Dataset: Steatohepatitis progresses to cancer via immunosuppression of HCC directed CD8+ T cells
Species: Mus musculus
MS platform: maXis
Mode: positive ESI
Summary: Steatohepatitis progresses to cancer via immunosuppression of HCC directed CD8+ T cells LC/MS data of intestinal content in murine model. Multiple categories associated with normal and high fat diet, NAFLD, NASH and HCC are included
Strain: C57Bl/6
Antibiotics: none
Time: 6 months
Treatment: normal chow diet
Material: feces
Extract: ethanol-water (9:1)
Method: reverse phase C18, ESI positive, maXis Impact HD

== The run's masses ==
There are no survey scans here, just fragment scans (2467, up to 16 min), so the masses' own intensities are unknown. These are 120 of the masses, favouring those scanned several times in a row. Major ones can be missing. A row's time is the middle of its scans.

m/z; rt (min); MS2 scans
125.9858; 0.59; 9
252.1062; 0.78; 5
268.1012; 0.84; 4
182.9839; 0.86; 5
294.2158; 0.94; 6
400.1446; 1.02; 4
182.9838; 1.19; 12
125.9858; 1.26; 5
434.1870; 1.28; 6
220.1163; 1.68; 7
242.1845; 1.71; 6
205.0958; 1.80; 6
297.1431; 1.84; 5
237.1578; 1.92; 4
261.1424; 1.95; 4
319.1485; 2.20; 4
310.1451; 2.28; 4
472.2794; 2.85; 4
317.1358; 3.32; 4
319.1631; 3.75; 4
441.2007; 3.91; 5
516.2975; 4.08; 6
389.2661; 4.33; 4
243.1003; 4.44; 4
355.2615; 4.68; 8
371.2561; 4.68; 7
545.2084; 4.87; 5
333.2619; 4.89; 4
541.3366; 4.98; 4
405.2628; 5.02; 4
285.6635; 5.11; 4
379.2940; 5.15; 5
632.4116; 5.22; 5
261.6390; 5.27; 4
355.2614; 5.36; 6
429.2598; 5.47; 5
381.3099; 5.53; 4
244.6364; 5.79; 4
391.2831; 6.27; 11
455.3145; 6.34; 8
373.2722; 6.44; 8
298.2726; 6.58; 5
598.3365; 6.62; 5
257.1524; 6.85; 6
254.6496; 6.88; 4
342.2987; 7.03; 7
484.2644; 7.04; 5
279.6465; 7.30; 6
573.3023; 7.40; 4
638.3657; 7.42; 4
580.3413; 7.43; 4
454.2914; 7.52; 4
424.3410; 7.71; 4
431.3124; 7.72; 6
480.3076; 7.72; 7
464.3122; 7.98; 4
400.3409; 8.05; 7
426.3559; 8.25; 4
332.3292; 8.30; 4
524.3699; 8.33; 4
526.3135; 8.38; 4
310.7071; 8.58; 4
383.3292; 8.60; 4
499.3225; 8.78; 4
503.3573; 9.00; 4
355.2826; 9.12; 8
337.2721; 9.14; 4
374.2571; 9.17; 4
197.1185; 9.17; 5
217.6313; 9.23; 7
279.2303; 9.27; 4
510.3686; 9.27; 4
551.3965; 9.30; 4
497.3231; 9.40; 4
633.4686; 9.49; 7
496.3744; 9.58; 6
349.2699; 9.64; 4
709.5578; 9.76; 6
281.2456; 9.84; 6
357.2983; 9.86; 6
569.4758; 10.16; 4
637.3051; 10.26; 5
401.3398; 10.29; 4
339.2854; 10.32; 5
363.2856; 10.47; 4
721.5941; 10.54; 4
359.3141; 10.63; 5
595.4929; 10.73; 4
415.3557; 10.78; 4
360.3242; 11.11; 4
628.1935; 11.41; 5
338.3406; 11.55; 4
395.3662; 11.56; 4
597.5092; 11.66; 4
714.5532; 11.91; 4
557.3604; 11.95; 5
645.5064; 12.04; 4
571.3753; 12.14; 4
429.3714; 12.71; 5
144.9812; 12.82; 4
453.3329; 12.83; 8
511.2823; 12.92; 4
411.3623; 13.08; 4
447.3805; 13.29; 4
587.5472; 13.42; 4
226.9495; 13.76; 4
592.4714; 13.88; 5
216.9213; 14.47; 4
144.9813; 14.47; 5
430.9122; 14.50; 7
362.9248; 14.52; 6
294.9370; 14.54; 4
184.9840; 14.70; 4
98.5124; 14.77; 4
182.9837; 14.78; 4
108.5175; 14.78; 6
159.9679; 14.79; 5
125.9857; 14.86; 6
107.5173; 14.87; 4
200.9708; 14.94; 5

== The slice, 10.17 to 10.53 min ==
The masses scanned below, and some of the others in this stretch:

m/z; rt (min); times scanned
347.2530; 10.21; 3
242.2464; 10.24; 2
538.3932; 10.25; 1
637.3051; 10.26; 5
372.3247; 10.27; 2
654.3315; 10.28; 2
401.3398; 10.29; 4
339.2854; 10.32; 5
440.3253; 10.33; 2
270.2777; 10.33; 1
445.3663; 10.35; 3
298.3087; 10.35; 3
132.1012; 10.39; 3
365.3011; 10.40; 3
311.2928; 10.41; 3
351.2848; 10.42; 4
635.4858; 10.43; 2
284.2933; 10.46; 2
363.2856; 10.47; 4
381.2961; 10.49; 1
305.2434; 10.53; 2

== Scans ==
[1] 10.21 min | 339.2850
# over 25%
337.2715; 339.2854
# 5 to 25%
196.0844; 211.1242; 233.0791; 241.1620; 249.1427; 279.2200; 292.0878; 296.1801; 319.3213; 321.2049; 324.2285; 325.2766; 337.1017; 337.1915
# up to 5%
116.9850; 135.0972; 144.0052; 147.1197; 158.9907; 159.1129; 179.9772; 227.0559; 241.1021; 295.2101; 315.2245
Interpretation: Ion formula probably C21H39O3+. A better scan would help confirm this.

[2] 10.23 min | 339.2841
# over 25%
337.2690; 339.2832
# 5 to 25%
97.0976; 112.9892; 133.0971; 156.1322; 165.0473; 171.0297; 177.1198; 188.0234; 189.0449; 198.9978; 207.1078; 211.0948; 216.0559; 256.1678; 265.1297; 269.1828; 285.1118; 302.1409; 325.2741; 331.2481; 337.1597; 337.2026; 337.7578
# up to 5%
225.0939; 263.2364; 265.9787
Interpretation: Ion formula probably C21H39O3+. A better scan would help confirm this.

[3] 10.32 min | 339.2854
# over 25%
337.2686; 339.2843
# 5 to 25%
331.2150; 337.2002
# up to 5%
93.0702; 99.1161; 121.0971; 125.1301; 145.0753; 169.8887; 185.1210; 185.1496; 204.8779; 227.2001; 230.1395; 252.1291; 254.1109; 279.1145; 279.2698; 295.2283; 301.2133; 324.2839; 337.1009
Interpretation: The ion is C21H39O3+. A better scan would help confirm this.

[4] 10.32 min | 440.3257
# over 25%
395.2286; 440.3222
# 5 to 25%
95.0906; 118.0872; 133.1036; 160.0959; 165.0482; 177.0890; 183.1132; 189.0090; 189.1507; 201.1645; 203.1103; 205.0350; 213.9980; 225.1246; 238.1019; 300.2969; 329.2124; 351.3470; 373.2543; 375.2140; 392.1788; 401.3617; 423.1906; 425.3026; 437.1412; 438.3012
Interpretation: By mass alone: 118.0872 C5H12NO2+.

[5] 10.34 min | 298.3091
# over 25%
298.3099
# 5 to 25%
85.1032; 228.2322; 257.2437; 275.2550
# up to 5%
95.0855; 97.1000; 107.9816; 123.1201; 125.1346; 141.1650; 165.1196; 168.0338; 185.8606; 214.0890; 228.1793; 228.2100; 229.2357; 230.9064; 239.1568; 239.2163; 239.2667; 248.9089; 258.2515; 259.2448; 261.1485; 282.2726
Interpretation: Ion formula probably C19H40NO+.

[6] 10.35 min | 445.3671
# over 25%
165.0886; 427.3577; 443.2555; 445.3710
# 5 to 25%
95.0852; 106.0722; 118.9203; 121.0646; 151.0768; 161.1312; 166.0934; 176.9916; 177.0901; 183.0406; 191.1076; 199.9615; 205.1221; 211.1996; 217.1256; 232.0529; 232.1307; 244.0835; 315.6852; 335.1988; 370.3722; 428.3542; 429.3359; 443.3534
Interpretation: The ion is C29H49O3+. A better scan would help confirm this. Estimated probability 0.94.
Peak assignments: m/z 429.3359 C28H45O3+ loss of CH4; m/z 427.3577 C29H47O2+ loss of H2O; m/z 205.1221 C13H17O2+; m/z 191.1076 C12H15O2+; m/z 177.0901 C11H13O2+; m/z 165.0886 C10H13O2+; m/z 161.1312 C12H17+; m/z 121.0646 C8H9O+; m/z 95.0852 C7H11+

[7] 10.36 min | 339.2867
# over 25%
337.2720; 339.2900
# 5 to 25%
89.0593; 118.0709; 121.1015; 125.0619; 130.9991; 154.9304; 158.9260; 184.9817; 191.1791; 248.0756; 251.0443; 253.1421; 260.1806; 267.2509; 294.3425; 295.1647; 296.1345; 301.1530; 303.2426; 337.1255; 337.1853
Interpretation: The ion is C21H39O3+. A better scan would help confirm this.

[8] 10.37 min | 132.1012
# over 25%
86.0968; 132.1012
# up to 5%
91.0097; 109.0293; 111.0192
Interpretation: Tentatively Leucine, CC(C)CC(N)C(=O)O or a related isomer (C6H13NO2, [M+H]+). Estimated probability 0.64. Likely class: Carboxylic acids and derivatives.
Peak assignments: m/z 132.1012 C6H14NO2+ (precursor); m/z 86.0968 C5H12N+ loss of CH2O2

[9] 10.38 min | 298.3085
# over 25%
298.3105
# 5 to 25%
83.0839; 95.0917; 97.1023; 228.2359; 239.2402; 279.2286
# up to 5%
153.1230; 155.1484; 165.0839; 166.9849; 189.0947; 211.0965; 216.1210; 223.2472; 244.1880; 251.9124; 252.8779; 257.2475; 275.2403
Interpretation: Ion formula probably C19H40NO+. A better scan would help confirm this.

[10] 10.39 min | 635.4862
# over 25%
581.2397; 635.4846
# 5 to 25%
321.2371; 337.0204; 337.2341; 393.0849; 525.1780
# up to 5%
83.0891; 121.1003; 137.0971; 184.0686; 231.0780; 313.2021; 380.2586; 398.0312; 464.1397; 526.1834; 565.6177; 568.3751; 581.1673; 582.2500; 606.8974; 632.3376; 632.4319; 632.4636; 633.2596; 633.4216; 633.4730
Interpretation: The ion is C36H68NaO7+.

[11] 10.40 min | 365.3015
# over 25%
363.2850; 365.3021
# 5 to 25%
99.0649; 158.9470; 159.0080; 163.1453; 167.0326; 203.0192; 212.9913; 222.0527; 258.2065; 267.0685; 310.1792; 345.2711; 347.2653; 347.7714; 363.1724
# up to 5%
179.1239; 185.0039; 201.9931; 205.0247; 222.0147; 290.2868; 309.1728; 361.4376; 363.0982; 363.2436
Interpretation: The ion is C21H42NaO3+. Another ion of the same compound would help confirm this.

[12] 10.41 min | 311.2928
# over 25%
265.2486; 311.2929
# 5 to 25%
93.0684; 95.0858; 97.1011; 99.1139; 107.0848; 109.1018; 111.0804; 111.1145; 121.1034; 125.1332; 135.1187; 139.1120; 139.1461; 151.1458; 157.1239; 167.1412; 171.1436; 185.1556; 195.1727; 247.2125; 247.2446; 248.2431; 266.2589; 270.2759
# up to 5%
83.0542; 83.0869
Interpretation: Ion C20H39O2+, likely [M+H]+ of C20H38O2; structure open. Estimated probability 0.79. Likely class: Fatty Acyls.
Peak assignments: m/z 311.2929 C20H39O2+ (precursor); m/z 265.2486 C18H33O+ loss of C2H6O; m/z 195.1727 C13H23O+; m/z 167.1412 C11H19O+; m/z 151.1458 C11H19+; m/z 139.1461 C10H19+; m/z 139.1120 C9H15O+; m/z 125.1332 C9H17+; m/z 111.1145 C8H15+; m/z 111.0804 C7H11O+; m/z 109.1018 C8H13+; m/z 107.0848 C8H11+; m/z 97.1011 C7H13+; m/z 95.0858 C7H11+; m/z 93.0684 C7H9+; m/z 83.0869 C6H11+

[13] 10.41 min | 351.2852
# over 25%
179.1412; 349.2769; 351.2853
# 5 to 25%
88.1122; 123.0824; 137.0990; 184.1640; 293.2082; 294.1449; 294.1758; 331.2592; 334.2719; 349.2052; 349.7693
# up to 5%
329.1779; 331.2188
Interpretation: The ion is C20H40NaO3+. Another ion of the same compound would help confirm this.

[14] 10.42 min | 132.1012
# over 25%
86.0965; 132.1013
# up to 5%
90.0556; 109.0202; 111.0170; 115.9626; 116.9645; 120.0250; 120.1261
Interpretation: Tentatively Leucine, CC(C)CC(N)C(=O)O or a related isomer (C6H13NO2, [M+H]+). Estimated probability 0.63. Likely class: Carboxylic acids and derivatives.
Peak assignments: m/z 132.1013 C6H14NO2+ (precursor); m/z 90.0556 C3H8NO2+ loss of C3H6; m/z 86.0965 C5H12N+ loss of CH2O2

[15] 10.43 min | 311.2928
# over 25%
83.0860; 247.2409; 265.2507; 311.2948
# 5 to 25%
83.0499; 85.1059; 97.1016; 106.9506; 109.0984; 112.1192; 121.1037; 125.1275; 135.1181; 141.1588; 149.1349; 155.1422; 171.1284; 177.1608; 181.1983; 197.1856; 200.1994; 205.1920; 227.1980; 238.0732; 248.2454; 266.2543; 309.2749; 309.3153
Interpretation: Ion C20H39O2+, likely [M+H]+ of C20H38O2; structure open.

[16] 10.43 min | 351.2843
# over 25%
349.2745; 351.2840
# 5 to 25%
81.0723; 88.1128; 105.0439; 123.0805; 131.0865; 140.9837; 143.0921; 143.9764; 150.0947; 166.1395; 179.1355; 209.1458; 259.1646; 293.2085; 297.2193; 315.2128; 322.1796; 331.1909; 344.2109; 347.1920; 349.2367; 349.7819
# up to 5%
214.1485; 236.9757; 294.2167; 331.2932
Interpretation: The ion is C20H40NaO3+. Another ion of the same compound would help confirm this.

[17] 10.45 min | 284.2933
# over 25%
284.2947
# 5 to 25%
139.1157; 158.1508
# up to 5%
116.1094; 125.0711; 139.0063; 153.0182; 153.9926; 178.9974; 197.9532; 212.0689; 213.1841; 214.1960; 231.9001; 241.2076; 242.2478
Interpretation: Ion formula probably C18H38NO+.

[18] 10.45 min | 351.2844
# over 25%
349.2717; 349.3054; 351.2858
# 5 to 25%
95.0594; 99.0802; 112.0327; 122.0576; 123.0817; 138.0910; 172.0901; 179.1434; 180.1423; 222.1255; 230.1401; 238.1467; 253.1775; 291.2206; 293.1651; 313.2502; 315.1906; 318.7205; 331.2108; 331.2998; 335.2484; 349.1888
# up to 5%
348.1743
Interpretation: The ion is C20H40NaO3+. Another ion of the same compound would help confirm this.

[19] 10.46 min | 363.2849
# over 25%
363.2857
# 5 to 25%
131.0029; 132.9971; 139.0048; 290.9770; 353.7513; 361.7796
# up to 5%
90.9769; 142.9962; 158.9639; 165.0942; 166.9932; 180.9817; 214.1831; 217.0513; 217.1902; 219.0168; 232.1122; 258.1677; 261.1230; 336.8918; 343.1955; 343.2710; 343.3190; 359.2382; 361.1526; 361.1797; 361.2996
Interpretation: Ion formula probably C21H40NaO3+. Another ion of the same compound would help confirm this.

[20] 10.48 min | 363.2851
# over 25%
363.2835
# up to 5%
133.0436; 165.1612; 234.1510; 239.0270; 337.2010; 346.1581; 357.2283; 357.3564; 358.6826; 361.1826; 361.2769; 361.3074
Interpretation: Ion formula probably C21H40NaO3+. Another ion of the same compound would help confirm this.

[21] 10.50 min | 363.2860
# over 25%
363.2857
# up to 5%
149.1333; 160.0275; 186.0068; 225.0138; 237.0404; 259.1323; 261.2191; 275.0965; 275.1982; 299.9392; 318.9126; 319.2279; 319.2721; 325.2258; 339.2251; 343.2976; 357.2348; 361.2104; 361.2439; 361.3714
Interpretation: Ion formula probably C21H40NaO3+. Another ion of the same compound would help confirm this.

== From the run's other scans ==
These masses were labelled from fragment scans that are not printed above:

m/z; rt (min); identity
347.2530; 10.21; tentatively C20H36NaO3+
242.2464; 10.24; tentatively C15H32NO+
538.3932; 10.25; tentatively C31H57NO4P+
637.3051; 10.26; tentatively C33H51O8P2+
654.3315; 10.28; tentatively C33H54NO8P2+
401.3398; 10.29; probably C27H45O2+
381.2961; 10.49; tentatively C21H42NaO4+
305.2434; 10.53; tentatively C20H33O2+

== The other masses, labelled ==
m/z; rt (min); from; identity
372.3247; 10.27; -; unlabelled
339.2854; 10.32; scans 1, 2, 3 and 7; tentatively C21H39O3+
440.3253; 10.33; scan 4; unlabelled
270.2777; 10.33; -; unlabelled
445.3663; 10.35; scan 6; probably C29H49O3+
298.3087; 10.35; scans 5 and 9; tentatively C19H40NO+
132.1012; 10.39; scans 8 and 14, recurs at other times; tentatively Leucine or an isomer, C6H13NO2 [M+H]+ (perhaps background, or a peak's tail)
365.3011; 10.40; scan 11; probably C21H42NaO3+
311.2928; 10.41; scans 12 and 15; probably C20H38O2 [M+H]+
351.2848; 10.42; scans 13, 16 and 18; probably C20H40NaO3+
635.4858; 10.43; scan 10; probably C36H68NaO7+
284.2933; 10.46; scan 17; tentatively C18H38NO+
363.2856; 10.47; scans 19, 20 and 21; tentatively C21H40NaO3+